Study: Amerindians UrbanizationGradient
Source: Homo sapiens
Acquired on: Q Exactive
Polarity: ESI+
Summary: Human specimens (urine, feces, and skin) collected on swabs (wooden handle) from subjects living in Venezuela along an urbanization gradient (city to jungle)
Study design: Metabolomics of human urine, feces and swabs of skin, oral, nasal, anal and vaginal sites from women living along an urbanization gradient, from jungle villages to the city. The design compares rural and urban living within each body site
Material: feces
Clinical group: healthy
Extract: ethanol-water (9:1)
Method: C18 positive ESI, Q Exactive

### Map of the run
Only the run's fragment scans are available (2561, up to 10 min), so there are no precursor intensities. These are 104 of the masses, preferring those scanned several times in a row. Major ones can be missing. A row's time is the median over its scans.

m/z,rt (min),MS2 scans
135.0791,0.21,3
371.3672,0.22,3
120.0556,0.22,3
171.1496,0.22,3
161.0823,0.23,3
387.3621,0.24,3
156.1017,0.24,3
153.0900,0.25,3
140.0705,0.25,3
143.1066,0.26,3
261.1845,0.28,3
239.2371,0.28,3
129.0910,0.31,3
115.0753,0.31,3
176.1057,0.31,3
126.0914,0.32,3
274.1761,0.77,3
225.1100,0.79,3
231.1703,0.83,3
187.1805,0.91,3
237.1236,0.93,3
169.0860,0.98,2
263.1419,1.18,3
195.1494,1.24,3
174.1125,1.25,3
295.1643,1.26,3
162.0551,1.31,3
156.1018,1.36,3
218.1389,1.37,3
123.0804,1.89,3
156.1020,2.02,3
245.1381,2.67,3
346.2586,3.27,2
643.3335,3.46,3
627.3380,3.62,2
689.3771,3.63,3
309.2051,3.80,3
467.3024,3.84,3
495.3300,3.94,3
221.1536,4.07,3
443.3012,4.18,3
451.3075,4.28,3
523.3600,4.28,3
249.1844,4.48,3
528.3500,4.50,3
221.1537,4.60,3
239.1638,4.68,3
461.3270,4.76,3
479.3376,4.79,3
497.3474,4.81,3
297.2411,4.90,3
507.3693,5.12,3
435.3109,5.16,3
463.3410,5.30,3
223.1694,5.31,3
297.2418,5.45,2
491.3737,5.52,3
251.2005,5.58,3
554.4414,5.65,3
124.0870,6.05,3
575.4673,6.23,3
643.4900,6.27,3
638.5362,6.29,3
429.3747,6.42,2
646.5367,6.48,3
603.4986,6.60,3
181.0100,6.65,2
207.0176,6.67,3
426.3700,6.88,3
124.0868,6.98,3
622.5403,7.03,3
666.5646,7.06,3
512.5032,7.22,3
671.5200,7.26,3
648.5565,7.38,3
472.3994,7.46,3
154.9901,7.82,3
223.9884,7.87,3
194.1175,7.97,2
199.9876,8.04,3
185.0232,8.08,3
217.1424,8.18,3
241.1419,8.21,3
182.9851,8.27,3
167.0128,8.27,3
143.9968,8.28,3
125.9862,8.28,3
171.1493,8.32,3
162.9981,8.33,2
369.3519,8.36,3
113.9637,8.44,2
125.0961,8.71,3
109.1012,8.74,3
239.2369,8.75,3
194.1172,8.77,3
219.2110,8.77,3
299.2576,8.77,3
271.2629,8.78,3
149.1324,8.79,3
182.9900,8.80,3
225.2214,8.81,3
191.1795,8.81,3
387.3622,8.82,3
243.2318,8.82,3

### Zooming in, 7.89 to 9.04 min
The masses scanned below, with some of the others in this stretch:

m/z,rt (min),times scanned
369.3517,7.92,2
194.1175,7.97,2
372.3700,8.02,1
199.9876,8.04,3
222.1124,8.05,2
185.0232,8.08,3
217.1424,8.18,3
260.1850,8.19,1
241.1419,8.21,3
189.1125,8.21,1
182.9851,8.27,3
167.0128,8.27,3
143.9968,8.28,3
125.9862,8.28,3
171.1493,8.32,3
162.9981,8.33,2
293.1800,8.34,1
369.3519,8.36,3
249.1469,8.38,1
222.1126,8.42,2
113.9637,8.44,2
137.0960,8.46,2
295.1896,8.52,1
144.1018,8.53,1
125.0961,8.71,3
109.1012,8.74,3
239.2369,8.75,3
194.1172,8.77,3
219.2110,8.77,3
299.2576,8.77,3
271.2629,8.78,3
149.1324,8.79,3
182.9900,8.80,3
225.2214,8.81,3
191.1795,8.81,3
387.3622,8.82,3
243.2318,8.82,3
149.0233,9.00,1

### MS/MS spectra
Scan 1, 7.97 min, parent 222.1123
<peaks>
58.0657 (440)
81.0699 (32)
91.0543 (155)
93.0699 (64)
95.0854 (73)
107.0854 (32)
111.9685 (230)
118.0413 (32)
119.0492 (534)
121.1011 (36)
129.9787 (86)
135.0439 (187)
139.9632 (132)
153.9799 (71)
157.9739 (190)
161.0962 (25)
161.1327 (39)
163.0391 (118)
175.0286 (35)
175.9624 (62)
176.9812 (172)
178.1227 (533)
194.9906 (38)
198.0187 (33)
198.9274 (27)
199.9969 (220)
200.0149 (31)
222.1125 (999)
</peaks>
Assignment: Composition C12H16NO3+; not identified further. Estimated probability 1.00.
Assigned peaks:
- 58.0657 C3H8N+
- 81.0699 C6H9+
- 91.0543 C7H7+
- 93.0699 C7H9+
- 95.0854 C7H11+
- 107.0854 C8H11+
- 119.0492 C8H7O+
- 135.0439 C8H7O2+ loss of C4H9NO
- 161.0962 C11H13O+ loss of CH3NO2
- 163.0391 C9H7O3+ loss of C3H9N
- 178.1227 C11H16NO+ loss of CO2
- 222.1125 C12H16NO3+ precursor
Structure candidates for C12H16NO3 [M]+, most likely first:
- 0.10 C[N+](C)(C)CC(=O)c1ccc(C(=O)O)cc1 (in silico)
- 0.10 C[N+](C)(C)C(C(=O)O)C(=O)c1ccccc1 (in silico)
- 0.80 none of these

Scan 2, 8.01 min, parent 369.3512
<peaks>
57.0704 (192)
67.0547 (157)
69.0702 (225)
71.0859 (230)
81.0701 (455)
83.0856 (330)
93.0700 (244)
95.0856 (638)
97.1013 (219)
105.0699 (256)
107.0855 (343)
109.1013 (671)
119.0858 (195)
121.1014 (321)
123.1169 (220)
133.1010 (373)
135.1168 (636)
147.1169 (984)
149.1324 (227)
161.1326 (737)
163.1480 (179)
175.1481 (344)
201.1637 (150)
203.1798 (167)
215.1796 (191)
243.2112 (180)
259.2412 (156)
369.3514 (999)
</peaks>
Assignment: Composition C27H45+; not identified further. Estimated probability 1.00. Likely class: Steroids and steroid derivatives.
Assigned peaks:
- 57.0704 C4H9+
- 67.0547 C5H7+
- 69.0702 C5H9+
- 71.0859 C5H11+
- 81.0701 C6H9+
- 83.0856 C6H11+
- 93.0700 C7H9+
- 95.0856 C7H11+
- 97.1013 C7H13+
- 105.0699 C8H9+
- 107.0855 C8H11+
- 109.1013 C8H13+
- 119.0858 C9H11+
- 123.1169 C9H15+
- 147.1169 C11H15+
- 149.1324 C11H17+
- 161.1326 C12H17+
- 163.1480 C12H19+
- 175.1481 C13H19+
- 201.1637 C15H21+
- 203.1798 C15H23+
- 215.1796 C16H23+
- 243.2112 C18H27+
- 259.2412 C19H31+
- 369.3514 C27H45+ precursor

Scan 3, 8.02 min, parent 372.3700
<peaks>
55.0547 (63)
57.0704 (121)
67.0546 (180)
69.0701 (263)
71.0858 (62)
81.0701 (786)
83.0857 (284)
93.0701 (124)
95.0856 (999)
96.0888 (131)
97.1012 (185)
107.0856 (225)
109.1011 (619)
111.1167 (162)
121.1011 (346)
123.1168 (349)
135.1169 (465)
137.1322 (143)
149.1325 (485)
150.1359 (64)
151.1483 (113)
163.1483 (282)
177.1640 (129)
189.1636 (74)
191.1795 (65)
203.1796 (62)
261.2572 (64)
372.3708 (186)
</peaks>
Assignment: Tentative composition C27H47+. What was isolated is the M+1 isotope of that ion. Estimated probability 0.60.

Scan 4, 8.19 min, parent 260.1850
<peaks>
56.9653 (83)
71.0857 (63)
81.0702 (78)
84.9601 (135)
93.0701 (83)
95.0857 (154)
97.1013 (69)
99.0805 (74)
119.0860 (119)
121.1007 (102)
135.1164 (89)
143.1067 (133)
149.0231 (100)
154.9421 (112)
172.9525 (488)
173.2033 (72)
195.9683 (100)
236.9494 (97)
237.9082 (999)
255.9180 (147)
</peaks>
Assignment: Tentative composition C13H26NO4+. The call may need more than this one scan. Some main peaks are unassigned, so the spectrum may be mixed.

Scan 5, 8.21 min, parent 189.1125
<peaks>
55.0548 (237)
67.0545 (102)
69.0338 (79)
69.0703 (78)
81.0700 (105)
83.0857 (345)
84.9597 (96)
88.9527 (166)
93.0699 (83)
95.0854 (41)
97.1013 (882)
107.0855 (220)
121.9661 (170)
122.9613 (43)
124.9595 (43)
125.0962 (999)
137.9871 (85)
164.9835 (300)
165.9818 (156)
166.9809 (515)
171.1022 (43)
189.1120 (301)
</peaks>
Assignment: C9H17O4+; most likely C9H16O4 as [M+H]+. No structure assigned. Estimated probability 0.99.
Assigned peaks:
- 55.0548 C4H7+
- 67.0545 C5H7+
- 69.0338 C4H5O+
- 69.0703 C5H9+
- 81.0700 C6H9+
- 83.0857 C6H11+
- 93.0699 C7H9+
- 95.0854 C7H11+ loss of C2H6O4
- 97.1013 C7H13+ loss of C2H4O4
- 107.0855 C8H11+
- 125.0962 C8H13O+ loss of CH2O2 + H2O
- 171.1022 C9H15O3+ loss of H2O
- 189.1120 C9H17O4+ precursor
Structure candidates for C9H16O4 [M+H]+, most likely first:
- 0.14 Azelaic acid, O=C(O)CCCCCCCC(=O)O
- 0.86 none of these

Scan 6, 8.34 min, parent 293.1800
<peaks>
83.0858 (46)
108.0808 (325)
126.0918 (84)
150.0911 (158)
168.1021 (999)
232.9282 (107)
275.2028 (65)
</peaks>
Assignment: Low-mass fragments fit 108.0808 C7H10N+. No confident formula. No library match.

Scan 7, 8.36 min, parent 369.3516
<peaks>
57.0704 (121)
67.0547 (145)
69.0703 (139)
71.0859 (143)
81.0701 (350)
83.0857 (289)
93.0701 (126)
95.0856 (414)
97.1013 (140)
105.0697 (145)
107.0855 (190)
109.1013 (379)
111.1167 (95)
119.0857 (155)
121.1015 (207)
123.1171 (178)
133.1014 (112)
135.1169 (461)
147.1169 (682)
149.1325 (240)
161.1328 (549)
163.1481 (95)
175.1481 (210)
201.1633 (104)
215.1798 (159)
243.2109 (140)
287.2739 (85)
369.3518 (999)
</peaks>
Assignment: Composition C27H45+; not identified further. Estimated probability 1.00. Likely class: Steroids and steroid derivatives.
Assigned peaks:
- 57.0704 C4H9+
- 67.0547 C5H7+
- 69.0703 C5H9+
- 71.0859 C5H11+
- 81.0701 C6H9+
- 83.0857 C6H11+
- 93.0701 C7H9+
- 95.0856 C7H11+
- 97.1013 C7H13+
- 105.0697 C8H9+
- 107.0855 C8H11+
- 109.1013 C8H13+
- 111.1167 C8H15+
- 119.0857 C9H11+
- 123.1171 C9H15+
- 147.1169 C11H15+
- 149.1325 C11H17+
- 161.1328 C12H17+
- 163.1481 C12H19+
- 175.1481 C13H19+
- 201.1633 C15H21+
- 215.1798 C16H23+
- 243.2109 C18H27+
- 287.2739 C21H35+ loss of C6H10
- 369.3518 C27H45+ precursor

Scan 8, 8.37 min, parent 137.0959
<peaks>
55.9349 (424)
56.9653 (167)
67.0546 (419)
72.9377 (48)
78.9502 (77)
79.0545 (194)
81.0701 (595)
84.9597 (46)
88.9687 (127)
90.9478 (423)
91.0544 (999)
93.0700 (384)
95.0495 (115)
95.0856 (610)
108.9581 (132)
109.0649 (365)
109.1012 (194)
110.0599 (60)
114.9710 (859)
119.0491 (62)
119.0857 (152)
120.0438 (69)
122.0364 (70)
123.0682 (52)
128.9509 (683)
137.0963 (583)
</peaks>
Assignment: Composition C9H13O+; not identified further. Estimated probability 1.00.
Assigned peaks:
- 67.0546 C5H7+ loss of C4H6O
- 79.0545 C6H7+ loss of C3H6O
- 81.0701 C6H9+ loss of C3H4O
- 91.0544 C7H7+ loss of C2H6O
- 93.0700 C7H9+ loss of C2H4O
- 95.0495 C6H7O+ loss of C3H6
- 95.0856 C7H11+ loss of C2H2O
- 109.0649 C7H9O+ loss of C2H4
- 109.1012 C8H13+ loss of CO
- 119.0857 C9H11+ loss of H2O
- 137.0963 C9H13O+ precursor

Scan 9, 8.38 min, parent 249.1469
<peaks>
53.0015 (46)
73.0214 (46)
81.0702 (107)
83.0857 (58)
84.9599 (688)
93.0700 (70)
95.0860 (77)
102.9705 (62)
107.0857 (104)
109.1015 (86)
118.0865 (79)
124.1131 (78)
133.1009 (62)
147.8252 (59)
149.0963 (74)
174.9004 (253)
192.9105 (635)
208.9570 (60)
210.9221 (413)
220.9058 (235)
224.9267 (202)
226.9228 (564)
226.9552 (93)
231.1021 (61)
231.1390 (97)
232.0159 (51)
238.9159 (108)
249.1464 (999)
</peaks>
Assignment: Composition C13H22NaO3+; not identified further. This ion alone may not settle the call. Some main peaks are unassigned, so the spectrum may be mixed.

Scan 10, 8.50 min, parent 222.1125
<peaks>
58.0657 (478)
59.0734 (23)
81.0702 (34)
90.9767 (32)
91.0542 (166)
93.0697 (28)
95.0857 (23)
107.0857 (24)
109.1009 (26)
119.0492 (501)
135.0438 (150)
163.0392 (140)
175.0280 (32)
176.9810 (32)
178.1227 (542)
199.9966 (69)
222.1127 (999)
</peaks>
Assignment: Composition C12H16NO3+; not identified further. Estimated probability 1.00.
Assigned peaks:
- 58.0657 C3H8N+
- 81.0702 C6H9+
- 91.0542 C7H7+
- 93.0697 C7H9+
- 95.0857 C7H11+
- 107.0857 C8H11+
- 109.1009 C8H13+
- 119.0492 C8H7O+
- 135.0438 C8H7O2+ loss of C4H9NO
- 163.0392 C9H7O3+ loss of C3H9N
- 178.1227 C11H16NO+ loss of CO2
- 222.1127 C12H16NO3+ precursor
Structure candidates for C12H16NO3 [M]+, most likely first:
- 0.10 C[N+](C)(C)CC(=O)c1ccc(C(=O)O)cc1 (in silico)
- 0.10 C[N+](C)(C)C(C(=O)O)C(=O)c1ccccc1 (in silico)
- 0.80 none of these

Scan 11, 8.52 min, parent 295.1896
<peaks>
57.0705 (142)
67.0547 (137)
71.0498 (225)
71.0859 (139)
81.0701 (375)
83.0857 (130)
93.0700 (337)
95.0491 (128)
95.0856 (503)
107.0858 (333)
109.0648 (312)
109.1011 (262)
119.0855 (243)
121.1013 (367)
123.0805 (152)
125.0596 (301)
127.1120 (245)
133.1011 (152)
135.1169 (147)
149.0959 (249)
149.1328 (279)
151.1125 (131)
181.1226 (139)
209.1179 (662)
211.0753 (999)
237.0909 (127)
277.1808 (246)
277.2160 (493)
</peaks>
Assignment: C17H27O4+; most likely C17H26O4 as [M+H]+. No structure assigned. Estimated probability 0.77.
Assigned peaks:
- 57.0705 C4H9+
- 67.0547 C5H7+
- 71.0498 C4H7O+
- 71.0859 C5H11+
- 81.0701 C6H9+
- 83.0857 C6H11+
- 93.0700 C7H9+
- 95.0491 C6H7O+
- 95.0856 C7H11+
- 107.0858 C8H11+
- 109.0648 C7H9O+
- 109.1011 C8H13+
- 119.0855 C9H11+
- 123.0805 C8H11O+
- 125.0596 C7H9O2+
- 127.1120 C8H15O+
- 149.0959 C10H13O+
- 149.1328 C11H17+
- 151.1125 C10H15O+
- 181.1226 C11H17O2+
- 209.1179 C12H17O3+ loss of C5H10O
- 277.1808 C17H25O3+ loss of H2O

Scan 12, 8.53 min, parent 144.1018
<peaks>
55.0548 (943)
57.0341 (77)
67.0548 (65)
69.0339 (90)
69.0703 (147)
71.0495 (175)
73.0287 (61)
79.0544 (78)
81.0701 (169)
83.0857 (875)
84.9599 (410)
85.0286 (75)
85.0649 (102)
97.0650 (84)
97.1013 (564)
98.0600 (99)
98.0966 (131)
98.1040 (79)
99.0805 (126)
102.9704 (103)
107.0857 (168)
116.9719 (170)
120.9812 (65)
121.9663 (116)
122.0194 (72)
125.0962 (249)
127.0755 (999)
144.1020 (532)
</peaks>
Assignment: Tentative composition C7H14NO2+. Estimated probability 0.81.
Assigned peaks:
- 55.0548 C4H7+ loss of C3H7NO2
- 57.0341 C3H5O+ loss of C4H9NO
- 67.0548 C5H7+ loss of C2H7NO2
- 69.0339 C4H5O+ loss of C3H9NO
- 69.0703 C5H9+ loss of C2H5NO2
- 71.0495 C4H7O+ loss of C3H7NO
- 73.0287 C3H5O2+ loss of C4H9N
- 79.0544 C6H7+
- 81.0701 C6H9+ loss of CH5NO2
- 83.0857 C6H11+ loss of CH3NO2
- 85.0286 C4H5O2+ loss of C3H9N
- 85.0649 C5H9O+ loss of C2H5NO
- 97.0650 C6H9O+ loss of CH5NO
- 98.0600 C5H8NO+ loss of C2H6O
- 98.0966 C6H12N+ loss of CH2O2
- 99.0805 C6H11O+ loss of CH3NO
- 127.0755 C7H11O2+ loss of NH3
- 144.1020 C7H14NO2+ precursor

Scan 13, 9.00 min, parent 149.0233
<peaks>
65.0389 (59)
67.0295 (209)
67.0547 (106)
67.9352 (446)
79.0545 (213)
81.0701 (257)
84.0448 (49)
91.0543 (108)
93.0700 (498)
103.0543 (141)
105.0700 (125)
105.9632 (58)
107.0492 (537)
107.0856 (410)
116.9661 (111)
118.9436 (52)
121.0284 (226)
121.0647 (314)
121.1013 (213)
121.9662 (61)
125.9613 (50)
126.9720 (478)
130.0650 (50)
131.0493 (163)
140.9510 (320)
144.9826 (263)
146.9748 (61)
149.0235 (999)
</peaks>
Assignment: Tentative composition C8H5O3+. Some main peaks are unassigned, so the spectrum may be mixed.

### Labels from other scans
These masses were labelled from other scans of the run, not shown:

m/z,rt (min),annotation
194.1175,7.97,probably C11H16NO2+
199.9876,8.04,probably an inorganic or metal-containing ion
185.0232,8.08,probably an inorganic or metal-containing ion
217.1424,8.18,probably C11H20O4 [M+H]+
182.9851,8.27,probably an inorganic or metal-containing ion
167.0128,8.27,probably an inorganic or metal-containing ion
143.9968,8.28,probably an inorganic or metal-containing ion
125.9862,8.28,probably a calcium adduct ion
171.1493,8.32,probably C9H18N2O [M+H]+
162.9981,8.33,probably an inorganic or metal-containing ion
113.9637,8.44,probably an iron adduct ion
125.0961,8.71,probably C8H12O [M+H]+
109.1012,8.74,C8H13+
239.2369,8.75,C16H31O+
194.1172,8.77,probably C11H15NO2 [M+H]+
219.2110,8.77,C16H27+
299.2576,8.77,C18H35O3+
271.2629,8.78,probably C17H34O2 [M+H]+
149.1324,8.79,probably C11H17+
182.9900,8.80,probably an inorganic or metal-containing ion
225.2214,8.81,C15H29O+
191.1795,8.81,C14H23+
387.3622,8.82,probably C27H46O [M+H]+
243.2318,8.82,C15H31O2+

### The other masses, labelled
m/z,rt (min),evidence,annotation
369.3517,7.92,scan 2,C27H45+
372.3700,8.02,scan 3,perhaps an isotope peak of C27H47+
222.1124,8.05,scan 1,C12H16NO3+
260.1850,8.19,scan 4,tentatively C13H26NO4+ (the spectrum may be mixed)
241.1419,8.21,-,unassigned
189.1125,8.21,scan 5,probably C9H16O4 [M+H]+
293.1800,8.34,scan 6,unassigned
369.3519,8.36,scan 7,C27H45+
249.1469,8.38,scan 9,probably C13H22NaO3+ (the spectrum may be mixed)
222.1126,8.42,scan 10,C12H16NO3+
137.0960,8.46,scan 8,C9H13O+
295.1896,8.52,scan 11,probably C17H26O4 [M+H]+
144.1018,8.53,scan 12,tentatively C7H14NO2+
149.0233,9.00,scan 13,tentatively C8H5O3+ (the spectrum may be mixed)